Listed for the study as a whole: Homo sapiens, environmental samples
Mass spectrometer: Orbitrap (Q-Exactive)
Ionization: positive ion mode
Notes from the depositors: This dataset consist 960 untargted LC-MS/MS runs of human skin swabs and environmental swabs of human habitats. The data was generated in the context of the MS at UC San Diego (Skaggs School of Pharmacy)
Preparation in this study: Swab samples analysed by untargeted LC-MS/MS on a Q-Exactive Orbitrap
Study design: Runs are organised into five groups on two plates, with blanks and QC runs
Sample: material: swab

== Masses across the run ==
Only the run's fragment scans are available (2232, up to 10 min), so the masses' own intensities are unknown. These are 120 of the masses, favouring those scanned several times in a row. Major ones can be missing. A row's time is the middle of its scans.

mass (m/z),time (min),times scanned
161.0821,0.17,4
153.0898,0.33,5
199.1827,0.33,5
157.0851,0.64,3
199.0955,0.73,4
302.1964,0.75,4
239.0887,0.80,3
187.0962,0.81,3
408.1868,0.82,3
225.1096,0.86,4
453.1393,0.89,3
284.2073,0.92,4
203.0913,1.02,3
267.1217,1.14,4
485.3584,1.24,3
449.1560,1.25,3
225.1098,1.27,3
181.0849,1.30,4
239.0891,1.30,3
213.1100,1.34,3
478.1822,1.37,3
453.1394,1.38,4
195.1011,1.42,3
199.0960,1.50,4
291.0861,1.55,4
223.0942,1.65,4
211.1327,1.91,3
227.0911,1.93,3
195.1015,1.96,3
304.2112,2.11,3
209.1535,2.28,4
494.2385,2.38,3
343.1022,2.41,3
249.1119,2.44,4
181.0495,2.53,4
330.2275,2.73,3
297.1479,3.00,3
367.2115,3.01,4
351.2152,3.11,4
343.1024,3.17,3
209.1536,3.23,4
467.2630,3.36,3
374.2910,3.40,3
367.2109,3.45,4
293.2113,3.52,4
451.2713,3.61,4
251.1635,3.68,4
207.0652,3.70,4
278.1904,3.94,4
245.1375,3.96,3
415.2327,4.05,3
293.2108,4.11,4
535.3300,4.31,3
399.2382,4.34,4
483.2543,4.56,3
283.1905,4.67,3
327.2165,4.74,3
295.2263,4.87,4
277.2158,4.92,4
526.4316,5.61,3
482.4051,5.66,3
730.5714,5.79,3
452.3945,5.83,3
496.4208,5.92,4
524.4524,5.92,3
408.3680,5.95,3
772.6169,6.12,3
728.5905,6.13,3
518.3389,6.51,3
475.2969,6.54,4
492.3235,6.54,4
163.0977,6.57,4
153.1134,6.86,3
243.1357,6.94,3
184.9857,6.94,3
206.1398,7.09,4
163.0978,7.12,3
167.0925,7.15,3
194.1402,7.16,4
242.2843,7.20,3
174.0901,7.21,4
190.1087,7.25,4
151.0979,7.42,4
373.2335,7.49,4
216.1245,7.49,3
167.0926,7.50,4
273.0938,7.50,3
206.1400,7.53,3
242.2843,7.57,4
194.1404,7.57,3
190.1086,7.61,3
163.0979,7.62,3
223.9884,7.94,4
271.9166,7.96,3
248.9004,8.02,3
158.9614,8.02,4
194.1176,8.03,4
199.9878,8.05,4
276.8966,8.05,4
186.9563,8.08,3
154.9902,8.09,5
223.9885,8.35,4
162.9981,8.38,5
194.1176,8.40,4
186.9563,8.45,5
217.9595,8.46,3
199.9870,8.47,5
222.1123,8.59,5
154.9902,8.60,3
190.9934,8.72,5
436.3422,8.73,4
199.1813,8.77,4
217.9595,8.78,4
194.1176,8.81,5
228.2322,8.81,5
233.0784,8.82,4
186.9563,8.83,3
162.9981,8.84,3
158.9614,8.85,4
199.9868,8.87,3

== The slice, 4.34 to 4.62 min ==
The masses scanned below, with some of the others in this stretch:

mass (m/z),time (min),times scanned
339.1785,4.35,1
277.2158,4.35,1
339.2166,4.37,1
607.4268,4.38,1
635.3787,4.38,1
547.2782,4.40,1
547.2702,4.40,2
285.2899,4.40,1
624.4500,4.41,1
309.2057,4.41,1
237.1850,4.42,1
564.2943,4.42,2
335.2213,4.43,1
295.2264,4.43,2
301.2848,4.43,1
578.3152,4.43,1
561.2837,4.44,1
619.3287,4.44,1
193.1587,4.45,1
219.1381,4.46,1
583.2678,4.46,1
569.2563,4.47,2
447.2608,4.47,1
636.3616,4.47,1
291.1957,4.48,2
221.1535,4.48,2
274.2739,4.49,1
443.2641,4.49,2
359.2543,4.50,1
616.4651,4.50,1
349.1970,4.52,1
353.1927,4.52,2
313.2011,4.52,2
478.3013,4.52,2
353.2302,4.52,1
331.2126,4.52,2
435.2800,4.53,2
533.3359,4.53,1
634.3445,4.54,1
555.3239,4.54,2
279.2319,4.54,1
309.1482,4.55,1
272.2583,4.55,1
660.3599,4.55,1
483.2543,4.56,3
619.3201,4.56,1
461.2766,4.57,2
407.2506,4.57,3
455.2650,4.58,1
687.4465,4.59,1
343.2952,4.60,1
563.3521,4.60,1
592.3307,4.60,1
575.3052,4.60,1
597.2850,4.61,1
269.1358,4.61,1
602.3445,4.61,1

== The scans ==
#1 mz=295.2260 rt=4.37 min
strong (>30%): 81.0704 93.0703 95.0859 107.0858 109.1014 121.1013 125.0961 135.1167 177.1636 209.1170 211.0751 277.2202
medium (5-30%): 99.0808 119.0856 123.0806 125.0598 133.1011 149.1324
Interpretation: Ion C18H31O3+, likely [M+H]+ of C18H30O3; structure open. (p = 0.97).
Peak assignments: 81.0704: C6H9+; 93.0703: C7H9+; 95.0859: C7H11+; 99.0808: C6H11O+ (C12H20O2 lost); 107.0858: C8H11+ (C10H20O3 lost); 109.1014: C8H13+ (C10H18O3 lost); 119.0856: C9H11+ (C9H20O3 lost); 121.1013: C9H13+ (C9H18O3 lost); 125.0598: C7H9O2+ (C11H22O lost); 133.1011: C10H13+ (C8H18O3 lost); 135.1167: C10H15+ (C8H16O3 lost); 149.1324: C11H17+ (C7H14O3 lost); 177.1636: C13H21+ (C5H10O3 lost); 209.1170: C12H17O3+ (C6H14 lost)

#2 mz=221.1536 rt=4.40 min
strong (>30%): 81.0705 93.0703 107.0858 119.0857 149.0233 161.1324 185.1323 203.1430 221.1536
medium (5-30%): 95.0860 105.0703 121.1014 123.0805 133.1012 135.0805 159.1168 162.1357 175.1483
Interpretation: Composition C14H21O2+; not identified further. (p = 1.00).
Peak assignments: 81.0705: C6H9+ (C8H12O2 lost); 93.0703: C7H9+ (C7H12O2 lost); 95.0860: C7H11+ (C7H10O2 lost); 105.0703: C8H9+ (C6H12O2 lost); 107.0858: C8H11+ (C6H10O2 lost); 119.0857: C9H11+ (C5H10O2 lost); 121.1014: C9H13+ (C5H8O2 lost); 133.1012: C10H13+ (C4H8O2 lost); 159.1168: C12H15+ (C2H6O2 lost); 161.1324: C12H17+ (C2H4O2 lost); 175.1483: C13H19+ (CH2O2 lost); 185.1323: C14H17+ (2 H2O lost); 203.1430: C14H19O+ (H2O lost); 221.1536: precursor

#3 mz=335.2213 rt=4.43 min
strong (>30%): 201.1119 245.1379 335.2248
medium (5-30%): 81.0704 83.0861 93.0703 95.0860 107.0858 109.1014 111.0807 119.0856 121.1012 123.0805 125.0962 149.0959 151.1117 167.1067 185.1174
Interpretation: By mass alone: 121.1012 C9H13+, 119.0856 C9H11+, 111.0807 C7H11O+, 109.1014 C8H13+, 107.0858 C8H11+, 95.0860 C7H11+, 93.0703 C7H9+, 83.0861 C6H11+, 81.0704 C6H9+.

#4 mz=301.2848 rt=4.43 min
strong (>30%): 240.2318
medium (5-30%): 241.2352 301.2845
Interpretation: Likely lauramidopropyl dimethylamine oxide, CCCCCCCCCCCC(=O)NCCC[N+](C)(C)[O-] or a close isomer (C17H36N2O2, [M+H]+). (p = 0.76).
Peak assignments: 240.2318: C15H30NO+ (C2H7NO lost); 301.2845: precursor

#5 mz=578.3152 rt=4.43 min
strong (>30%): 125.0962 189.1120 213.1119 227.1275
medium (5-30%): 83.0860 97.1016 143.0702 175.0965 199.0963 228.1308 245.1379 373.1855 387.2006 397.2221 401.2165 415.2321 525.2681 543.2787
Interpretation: Best ion formula, uncertain: C27H48NO12+.
Peak assignments: 83.0860: C6H11+; 97.1016: C7H13+; 143.0702: C7H11O3+; 175.0965: C8H15O4+; 189.1120: C9H17O4+; 199.0963: C10H15O4+; 213.1119: C11H17O4+; 227.1275: C12H19O4+; 245.1379: C12H21O5+; 373.1855: C18H29O8+; 387.2006: C19H31O8+ (C8H17NO4 lost); 397.2221: C21H33O7+ (C6H15NO5 lost); 401.2165: C20H33O8+ (C7H15NO4 lost); 415.2321: C21H35O8+ (C6H13NO4 lost); 525.2681: C27H41O10+ (2 H2O + NH3 lost); 543.2787: C27H43O11+ (H2O + NH3 lost)

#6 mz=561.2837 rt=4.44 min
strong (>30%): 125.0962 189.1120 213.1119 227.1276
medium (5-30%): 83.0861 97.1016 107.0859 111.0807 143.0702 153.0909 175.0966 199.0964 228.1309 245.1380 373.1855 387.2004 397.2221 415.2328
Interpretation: Formula candidates: C27H46O10P+ 0.76. If right, neutral C27H45O10P, [M+H]+. If C27H46O10P+: fragments: 397.2221 C21H33O7+, 245.1380 C12H21O5+, 227.1276 C12H19O4+, 213.1119 C11H17O4+, 199.0964 C10H15O4+, 189.1120 C9H17O4+, 175.0966 C8H15O4+, 153.0909 C9H13O2+, 143.0702 C7H11O3+, 111.0807 C7H11O+, 107.0859 C8H11+, 97.1016 C7H13+, 83.0861 C6H11+.

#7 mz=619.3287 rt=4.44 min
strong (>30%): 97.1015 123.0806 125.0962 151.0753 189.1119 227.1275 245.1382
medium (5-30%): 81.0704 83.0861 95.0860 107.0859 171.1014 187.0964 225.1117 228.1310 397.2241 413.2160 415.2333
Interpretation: Best ion formula, uncertain: C30H51O13+. Another ion of the same compound would help confirm this. (p = 0.56).
Peak assignments: 81.0704: C6H9+; 83.0861: C6H11+; 95.0860: C7H11+; 97.1015: C7H13+; 107.0859: C8H11+; 151.0753: C9H11O2+; 171.1014: C9H15O3+; 187.0964: C9H15O4+; 189.1119: C9H17O4+; 225.1117: C12H17O4+; 227.1275: C12H19O4+; 245.1382: C12H21O5+; 397.2241: C21H33O7+; 413.2160: C21H33O8+; 415.2333: C21H35O8+

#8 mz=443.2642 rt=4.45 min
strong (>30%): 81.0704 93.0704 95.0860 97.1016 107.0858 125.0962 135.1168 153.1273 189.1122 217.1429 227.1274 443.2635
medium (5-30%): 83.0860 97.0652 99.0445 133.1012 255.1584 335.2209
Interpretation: Composition C23H39O8+; not identified further. May be an in-source fragment. (p = 0.99).
Peak assignments: 81.0704: C6H9+; 83.0860: C6H11+; 93.0704: C7H9+; 95.0860: C7H11+; 97.0652: C6H9O+; 97.1016: C7H13+; 99.0445: C5H7O2+; 107.0858: C8H11+; 133.1012: C10H13+; 135.1168: C10H15+; 153.1273: C10H17O+; 189.1122: C9H17O4+; 217.1429: C11H21O4+; 227.1274: C12H19O4+; 255.1584: C14H23O4+ (C9H16O4 lost); 335.2209: C20H31O4+ (C3H8O4 lost); 443.2635: precursor

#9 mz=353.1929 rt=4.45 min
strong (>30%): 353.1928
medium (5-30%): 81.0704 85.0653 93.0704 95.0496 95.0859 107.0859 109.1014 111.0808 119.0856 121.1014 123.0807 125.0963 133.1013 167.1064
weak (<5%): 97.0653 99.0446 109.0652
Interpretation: Ion C17H30NaO6+, likely [M+Na]+ of C17H30O6; structure open. Another ion of the same compound would help confirm this. (p = 0.91).
Peak assignments: 81.0704: C6H9+; 85.0653: C5H9O+; 93.0704: C7H9+; 95.0496: C6H7O+; 95.0859: C7H11+; 97.0653: C6H9O+; 99.0446: C5H7O2+; 107.0859: C8H11+; 109.0652: C7H9O+; 109.1014: C8H13+; 111.0808: C7H11O+; 119.0856: C9H11+; 121.1014: C9H13+; 133.1013: C10H13+; 167.1064: C10H15O2+ (C7H15NaO4 lost); 353.1928: precursor

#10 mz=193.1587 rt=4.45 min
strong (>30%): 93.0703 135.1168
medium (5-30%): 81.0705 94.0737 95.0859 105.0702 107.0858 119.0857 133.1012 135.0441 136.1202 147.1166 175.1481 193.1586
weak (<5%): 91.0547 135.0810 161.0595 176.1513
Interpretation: Ion C13H21O+, likely [M+H]+ of C13H20O; structure open. (p = 0.79).
Peak assignments: 81.0705: C6H9+ (C7H12O lost); 93.0703: C7H9+ (C6H12O lost); 95.0859: C7H11+ (C6H10O lost); 105.0702: C8H9+ (C5H12O lost); 107.0858: C8H11+ (C5H10O lost); 119.0857: C9H11+ (C4H10O lost); 133.1012: C10H13+ (C3H8O lost); 135.1168: C10H15+ (C3H6O lost); 147.1166: C11H15+ (C2H6O lost); 175.1481: C13H19+ (H2O lost); 193.1586: precursor
Ranked candidates for C13H20O [M+H]+: 0.10 Ionone, CC(=O)C=CC1C(C)=CCCC1(C)C; 0.05 1-(3-methyl-6-prop-1-en-2-ylcyclohex-2-en-1-yl)propan-2-one, C=C(C)C1CCC(C)=CC1CC(C)=O; 0.04 pseudoionone, CC(=O)C=CC=C(C)CCC=C(C)C; 0.81 none of these

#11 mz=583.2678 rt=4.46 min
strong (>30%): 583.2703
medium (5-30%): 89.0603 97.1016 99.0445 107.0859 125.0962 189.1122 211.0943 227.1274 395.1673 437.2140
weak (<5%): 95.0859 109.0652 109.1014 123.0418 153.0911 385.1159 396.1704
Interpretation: By mass alone: 109.1014 C8H13+, 109.0652 C7H9O+, 107.0859 C8H11+, 99.0445 C5H7O2+, 97.1016 C7H13+, 95.0859 C7H11+, 89.0603 C4H9O2+. Commonly read as 89.0603 (polyethylene glycol unit), though other structures fit.

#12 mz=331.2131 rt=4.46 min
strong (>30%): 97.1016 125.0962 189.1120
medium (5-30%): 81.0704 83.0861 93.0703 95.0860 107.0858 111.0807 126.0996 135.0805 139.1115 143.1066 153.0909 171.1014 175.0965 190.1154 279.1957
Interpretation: Ion C17H31O6+, likely [M+H]+ of C17H30O6; structure open. (p = 0.95).
Peak assignments: 81.0704: C6H9+; 83.0861: C6H11+; 93.0703: C7H9+; 95.0860: C7H11+; 97.1016: C7H13+; 107.0858: C8H11+; 111.0807: C7H11O+; 139.1115: C9H15O+ (C8H16O5 lost); 143.1066: C8H15O2+ (C9H16O4 lost); 153.0909: C9H13O2+ (C8H18O4 lost); 171.1014: C9H15O3+ (C8H16O3 lost); 175.0965: C8H15O4+ (C9H16O2 lost); 189.1120: C9H17O4+ (C8H14O2 lost)
Ranked candidates for C17H30O6 [M+H]+: 0.10 O=C(O)CCCCCCCOC(=O)CCCCCCCC(=O)O (in silico); 0.90 none of these

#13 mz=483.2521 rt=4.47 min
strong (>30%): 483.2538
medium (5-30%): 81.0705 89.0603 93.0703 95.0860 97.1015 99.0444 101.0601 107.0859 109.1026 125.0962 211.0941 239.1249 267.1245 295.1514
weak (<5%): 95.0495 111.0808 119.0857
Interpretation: By mass alone: 119.0857 C9H11+, 111.0808 C7H11O+, 107.0859 C8H11+, 101.0601 C5H9O2+, 99.0444 C5H7O2+, 97.1015 C7H13+, 95.0860 C7H11+, 95.0495 C6H7O+, 93.0703 C7H9+, 89.0603 C4H9O2+, 81.0705 C6H9+. Commonly read as 89.0603 (polyethylene glycol unit), though other structures fit.

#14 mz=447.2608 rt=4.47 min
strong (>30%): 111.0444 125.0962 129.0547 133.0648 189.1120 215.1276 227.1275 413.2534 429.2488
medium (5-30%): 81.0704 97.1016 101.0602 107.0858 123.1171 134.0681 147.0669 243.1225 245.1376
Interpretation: Formula candidates: C22H39O9+ 0.63; C23H35N4O5+ 0.19. If right, neutral C22H38O9, [M+H]+. If C22H39O9+: assigned product ions: 429.2488 C22H37O8+, 245.1376 C12H21O5+, 243.1225 C12H19O5+, 227.1275 C12H19O4+, 215.1276 C11H19O4+, 189.1120 C9H17O4+, 133.0648 C9H9O+, 129.0547 C6H9O3+, 123.1171 C9H15+, 111.0444 C6H7O2+, 107.0858 C8H11+, 101.0602 C5H9O2+, 97.1016 C7H13+, 81.0704 C6H9+.

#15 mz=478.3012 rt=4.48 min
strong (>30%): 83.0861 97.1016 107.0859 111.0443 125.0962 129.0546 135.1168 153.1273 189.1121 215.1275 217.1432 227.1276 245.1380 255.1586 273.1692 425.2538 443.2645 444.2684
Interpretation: Best ion formula, uncertain: C23H44NO9+.
Peak assignments: 83.0861: C6H11+; 97.1016: C7H13+; 107.0859: C8H11+; 111.0443: C6H7O2+; 129.0546: C6H9O3+; 135.1168: C10H15+; 153.1273: C10H17O+; 189.1121: C9H17O4+; 215.1275: C11H19O4+; 217.1432: C11H21O4+; 227.1276: C12H19O4+; 245.1380: C12H21O5+; 255.1586: C14H23O4+; 273.1692: C14H25O5+; 425.2538: C23H37O7+ (2 H2O + NH3 lost); 443.2645: C23H39O8+ (H2O + NH3 lost)

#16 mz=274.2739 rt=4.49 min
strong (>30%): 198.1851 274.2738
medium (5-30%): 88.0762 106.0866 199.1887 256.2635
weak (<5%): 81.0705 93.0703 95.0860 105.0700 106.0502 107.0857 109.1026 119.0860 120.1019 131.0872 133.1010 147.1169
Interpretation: Ion C16H36NO2+, likely [M+NH4]+ of C16H32O2; structure open.

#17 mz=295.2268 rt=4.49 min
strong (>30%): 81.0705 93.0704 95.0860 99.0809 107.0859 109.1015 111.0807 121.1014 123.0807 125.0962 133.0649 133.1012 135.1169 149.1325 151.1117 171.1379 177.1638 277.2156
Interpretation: Level 3: C18H30O3 | [M+H]+ | FA 18:3;O or isomer. (fatty acid).
Peak assignments: 81.0705: C6H9+; 93.0704: C7H9+; 95.0860: C7H11+; 99.0809: C6H11O+ (C12H20O2 lost); 107.0859: C8H11+ (C10H20O3 lost); 109.1015: C8H13+ (C10H18O3 lost); 111.0807: C7H11O+ (C11H20O2 lost); 121.1014: C9H13+ (C9H18O3 lost); 133.1012: C10H13+ (C8H18O3 lost); 135.1169: C10H15+ (C8H16O3 lost); 149.1325: C11H17+ (C7H14O3 lost); 151.1117: C10H15O+ (C8H16O2 lost); 277.2156: C18H29O2+ (H2O lost)

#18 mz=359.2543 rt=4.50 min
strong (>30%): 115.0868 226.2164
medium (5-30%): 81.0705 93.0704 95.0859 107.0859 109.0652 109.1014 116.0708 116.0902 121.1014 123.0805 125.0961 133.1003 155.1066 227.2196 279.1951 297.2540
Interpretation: Formula candidates: C18H35N2O5+ 0.53. If right, neutral C18H34N2O5, [M+H]+. If C18H35N2O5+: assigned ions: 297.2540 C17H33N2O2+, 279.1951 C17H27O3+, 226.2164 C14H28NO+, 155.1066 C9H15O2+, 121.1014 C9H13+, 116.0708 C5H10NO2+, 115.0868 C5H11N2O+, 109.1014 C8H13+, 109.0652 C7H9O+, 107.0859 C8H11+, 95.0859 C7H11+, 93.0704 C7H9+, 81.0705 C6H9+.

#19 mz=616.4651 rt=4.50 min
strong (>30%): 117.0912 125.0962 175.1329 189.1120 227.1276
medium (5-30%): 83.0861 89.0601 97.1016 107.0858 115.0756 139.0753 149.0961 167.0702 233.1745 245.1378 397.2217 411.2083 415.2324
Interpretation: Likely PPG (10), CC(O)COC(C)COC(C)COC(C)COC(C)COC(C)COC(C)COC(C)COC(C)COC(C)CO or a close isomer (C30H62O11, [M+NH4]+). This scan alone may not settle the call. (p = 0.79).
Peak assignments: 83.0861: C6H11+; 89.0601: C4H9O2+; 97.1016: C7H13+; 107.0858: C8H11+; 115.0756: C6H11O2+; 117.0912: C6H13O2+; 139.0753: C8H11O2+; 149.0961: C10H13O+; 167.0702: C9H11O3+; 175.1329: C9H19O3+; 189.1120: C9H17O4+; 227.1276: C12H19O4+; 233.1745: C12H25O4+; 245.1378: C12H21O5+
Ranked candidates for C30H62O11 [M+NH4]+: 0.38 PPG (10), CC(O)COC(C)COC(C)COC(C)COC(C)COC(C)COC(C)COC(C)COC(C)COC(C)CO; 0.04 CC(O)COC(C)COC(C)COC(C)COC(C)COCC(C)OCC(C)OCC(C)OCC(C)OCC(C)O; 0.58 none of these

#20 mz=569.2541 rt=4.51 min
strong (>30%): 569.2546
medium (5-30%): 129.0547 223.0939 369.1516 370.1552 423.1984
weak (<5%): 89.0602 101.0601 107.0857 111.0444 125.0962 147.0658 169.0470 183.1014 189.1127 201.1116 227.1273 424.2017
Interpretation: Precursor loses C6H10O4 to 423.1984. By mass alone: 111.0444 C6H7O2+, 107.0857 C8H11+, 101.0601 C5H9O2+, 89.0602 C4H9O2+.

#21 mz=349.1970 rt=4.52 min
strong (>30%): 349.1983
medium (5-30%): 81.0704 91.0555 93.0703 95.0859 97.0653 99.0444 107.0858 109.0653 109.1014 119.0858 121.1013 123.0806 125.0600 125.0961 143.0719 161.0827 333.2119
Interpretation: Ion C18H30NaO5+, likely [M+Na]+ of C18H30O5; structure open. Another ion of the same compound would help confirm this. (p = 0.76).
Peak assignments: 81.0704: C6H9+; 93.0703: C7H9+; 95.0859: C7H11+; 97.0653: C6H9O+; 99.0444: C5H7O2+; 107.0858: C8H11+; 109.0653: C7H9O+; 109.1014: C8H13+; 119.0858: C9H11+; 121.1013: C9H13+; 125.0600: C7H9O2+; 349.1983: precursor

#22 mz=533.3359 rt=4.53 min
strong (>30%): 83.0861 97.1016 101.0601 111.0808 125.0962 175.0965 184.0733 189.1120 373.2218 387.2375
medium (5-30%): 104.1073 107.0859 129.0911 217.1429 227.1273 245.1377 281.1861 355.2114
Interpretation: By mass alone: 111.0808 C7H11O+, 107.0859 C8H11+, 104.1073 C5H14NO+, 101.0601 C5H9O2+, 97.1016 C7H13+, 83.0861 C6H11+. Commonly read as 104.1073 (choline), though other structures fit. Formula candidates: C26H50N2O7P+ 0.48.

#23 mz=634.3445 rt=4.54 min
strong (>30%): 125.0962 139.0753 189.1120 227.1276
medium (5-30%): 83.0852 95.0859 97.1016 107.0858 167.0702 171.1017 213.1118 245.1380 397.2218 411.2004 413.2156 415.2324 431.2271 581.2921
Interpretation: Best ion formula, uncertain: C30H52NO13+. (p = 0.69).
Peak assignments: 83.0852: C6H11+; 95.0859: C7H11+; 97.1016: C7H13+; 107.0858: C8H11+; 139.0753: C8H11O2+; 167.0702: C9H11O3+; 171.1017: C9H15O3+; 189.1120: C9H17O4+; 213.1118: C11H17O4+; 227.1276: C12H19O4+; 245.1380: C12H21O5+; 397.2218: C21H33O7+; 411.2004: C21H31O8+; 413.2156: C21H33O8+; 415.2324: C21H35O8+; 431.2271: C21H35O9+

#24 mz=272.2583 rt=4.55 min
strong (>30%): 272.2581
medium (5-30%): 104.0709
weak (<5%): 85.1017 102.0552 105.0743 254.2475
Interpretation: Likely 2-(Dodecyldimethylammonio)acetate, CCCCCCCCCCCC[N+](C)(C)CC(=O)[O-] or a close isomer (C16H33NO2, [M+H]+). (p = 0.79). Class: Carboxylic acids and derivatives.
Peak assignments: 85.1017: C6H13+ (C10H21NO2 lost); 104.0709: C4H10NO2+ (C12H24 lost); 272.2581: precursor

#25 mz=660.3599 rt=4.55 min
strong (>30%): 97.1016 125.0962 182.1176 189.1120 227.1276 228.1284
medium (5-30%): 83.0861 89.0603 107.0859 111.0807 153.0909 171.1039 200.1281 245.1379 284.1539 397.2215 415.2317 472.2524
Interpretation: Ion C32H54NO13+, likely [M+H]+ of C32H53NO13; structure open. (p = 0.79).
Peak assignments: 83.0861: C6H11+; 89.0603: C4H9O2+; 97.1016: C7H13+; 107.0859: C8H11+; 111.0807: C7H11O+; 153.0909: C9H13O2+; 171.1039: C12H13N+•; 182.1176: C10H16NO2+; 189.1120: C9H17O4+; 200.1281: C10H18NO3+; 227.1276: C12H19O4+; 245.1379: C12H21O5+; 397.2215: C21H33O7+; 415.2317: C21H35O8+

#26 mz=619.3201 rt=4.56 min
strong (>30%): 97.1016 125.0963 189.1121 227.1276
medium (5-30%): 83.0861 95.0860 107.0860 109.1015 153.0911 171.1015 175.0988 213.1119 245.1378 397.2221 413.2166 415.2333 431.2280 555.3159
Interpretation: By mass alone: 109.1015 C8H13+, 107.0860 C8H11+, 97.1016 C7H13+, 95.0860 C7H11+, 83.0861 C6H11+.

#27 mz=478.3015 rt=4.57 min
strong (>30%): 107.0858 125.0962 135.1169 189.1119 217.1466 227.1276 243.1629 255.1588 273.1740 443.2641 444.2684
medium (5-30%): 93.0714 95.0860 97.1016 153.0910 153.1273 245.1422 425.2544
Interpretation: Composition C23H44NO9+; not identified further. (p = 1.00). Class: Glycerolipids.
Peak assignments: 95.0860: C7H11+; 97.1016: C7H13+; 107.0858: C8H11+; 135.1169: C10H15+; 153.0910: C9H13O2+; 153.1273: C10H17O+; 189.1119: C9H17O4+; 217.1466: C14H19NO+•; 227.1276: C12H19O4+; 243.1629: C16H21NO+•; 245.1422: C15H19NO2+•; 255.1588: C14H23O4+; 425.2544: C23H37O7+ (2 H2O + NH3 lost); 443.2641: C23H39O8+ (H2O + NH3 lost)

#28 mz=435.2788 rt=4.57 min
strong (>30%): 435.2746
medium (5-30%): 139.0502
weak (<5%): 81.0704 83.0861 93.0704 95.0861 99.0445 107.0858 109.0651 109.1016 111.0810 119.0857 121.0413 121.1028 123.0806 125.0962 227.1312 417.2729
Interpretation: Best ion formula, uncertain: C21H40NO8+. The selected precursor is its M+1 isotope peak.

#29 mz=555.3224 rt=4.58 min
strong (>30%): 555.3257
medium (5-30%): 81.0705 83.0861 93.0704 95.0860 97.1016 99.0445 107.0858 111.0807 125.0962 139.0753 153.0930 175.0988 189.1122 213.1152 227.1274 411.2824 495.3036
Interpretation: Precursor loses C2H4O2 to 495.3036. By mass alone: 111.0807 C7H11O+, 107.0858 C8H11+, 99.0445 C5H7O2+, 97.1016 C7H13+, 95.0860 C7H11+, 93.0704 C7H9+, 83.0861 C6H11+, 81.0705 C6H9+.

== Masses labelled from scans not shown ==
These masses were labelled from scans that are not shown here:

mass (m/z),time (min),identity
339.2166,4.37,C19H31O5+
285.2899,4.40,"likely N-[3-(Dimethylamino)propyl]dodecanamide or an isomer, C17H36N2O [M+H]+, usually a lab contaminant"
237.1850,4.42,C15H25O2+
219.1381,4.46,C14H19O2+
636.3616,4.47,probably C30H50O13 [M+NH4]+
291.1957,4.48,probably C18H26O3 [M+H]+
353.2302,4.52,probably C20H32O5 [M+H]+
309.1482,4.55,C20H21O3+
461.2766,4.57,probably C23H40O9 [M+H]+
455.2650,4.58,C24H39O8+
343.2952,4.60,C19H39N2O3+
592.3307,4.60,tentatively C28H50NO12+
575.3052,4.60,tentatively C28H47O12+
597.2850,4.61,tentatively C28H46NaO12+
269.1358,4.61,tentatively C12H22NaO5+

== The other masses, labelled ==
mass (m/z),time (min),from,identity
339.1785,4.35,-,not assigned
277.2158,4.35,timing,probably [M+H-H2O]+ of the molecule that gives 295.2264 (tentatively FA 18:3;O or an isomer)
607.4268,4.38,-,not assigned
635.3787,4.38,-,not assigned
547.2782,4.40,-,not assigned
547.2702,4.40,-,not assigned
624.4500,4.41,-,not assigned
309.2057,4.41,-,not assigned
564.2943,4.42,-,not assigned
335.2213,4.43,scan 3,not assigned
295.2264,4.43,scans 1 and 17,"tentatively FA 18:3;O or an isomer, C18H30O3 [M+H]+"
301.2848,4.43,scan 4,"likely lauramidopropyl dimethylamine oxide or an isomer, C17H36N2O2 [M+H]+, usually a lab contaminant"
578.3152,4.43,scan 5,tentatively C27H48NO12+
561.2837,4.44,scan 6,not assigned
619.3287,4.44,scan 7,tentatively C30H51O13+
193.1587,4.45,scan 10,probably C13H20O [M+H]+
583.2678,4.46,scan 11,not assigned
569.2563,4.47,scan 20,not assigned
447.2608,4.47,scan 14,not assigned
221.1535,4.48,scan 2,C14H21O2+
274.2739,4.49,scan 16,probably C16H32O2 [M+NH4]+
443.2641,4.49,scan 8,C23H39O8+
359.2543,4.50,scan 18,not assigned
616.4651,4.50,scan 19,"likely PPG (10) or an isomer, C30H62O11 [M+NH4]+, usually a lab contaminant"
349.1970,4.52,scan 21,probably C18H30O5 [M+Na]+
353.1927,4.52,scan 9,probably C17H30O6 [M+Na]+
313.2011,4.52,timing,probably [M+H-H2O]+ of the molecule that gives 331.2126 (C17H30O6)
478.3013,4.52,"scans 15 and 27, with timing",probably [M+NH4]+ of the molecule that gives 461.2766 (C23H40O9)
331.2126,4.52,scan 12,probably C17H30O6 [M+H]+
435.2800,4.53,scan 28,perhaps an isotope peak of C21H40NO8+
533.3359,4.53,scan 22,not assigned
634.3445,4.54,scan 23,tentatively C30H52NO13+
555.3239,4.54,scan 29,not assigned
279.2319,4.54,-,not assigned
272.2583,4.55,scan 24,"likely 2-(Dodecyldimethylammonio)acetate or an isomer, C16H33NO2 [M+H]+, usually a lab contaminant"
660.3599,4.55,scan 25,probably C32H53NO13 [M+H]+
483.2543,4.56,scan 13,not assigned
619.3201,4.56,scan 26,not assigned
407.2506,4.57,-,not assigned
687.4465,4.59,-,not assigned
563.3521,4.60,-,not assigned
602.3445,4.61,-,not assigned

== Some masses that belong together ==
- At 4.43 min, 2 masses probably come from one molecule, tentatively FA 18:3;O or an isomer (C18H30O3): 295.2264 [M+H]+ and 277.2158 [M+H-H2O]+.
- At 4.52 min, 2 masses probably come from one molecule, C17H30O6: 331.2126 [M+H]+ and 313.2011 [M+H-H2O]+.
- At 4.57 min, 2 masses probably come from one molecule, C23H40O9: 461.2766 [M+H]+ and 478.3013 [M+NH4]+.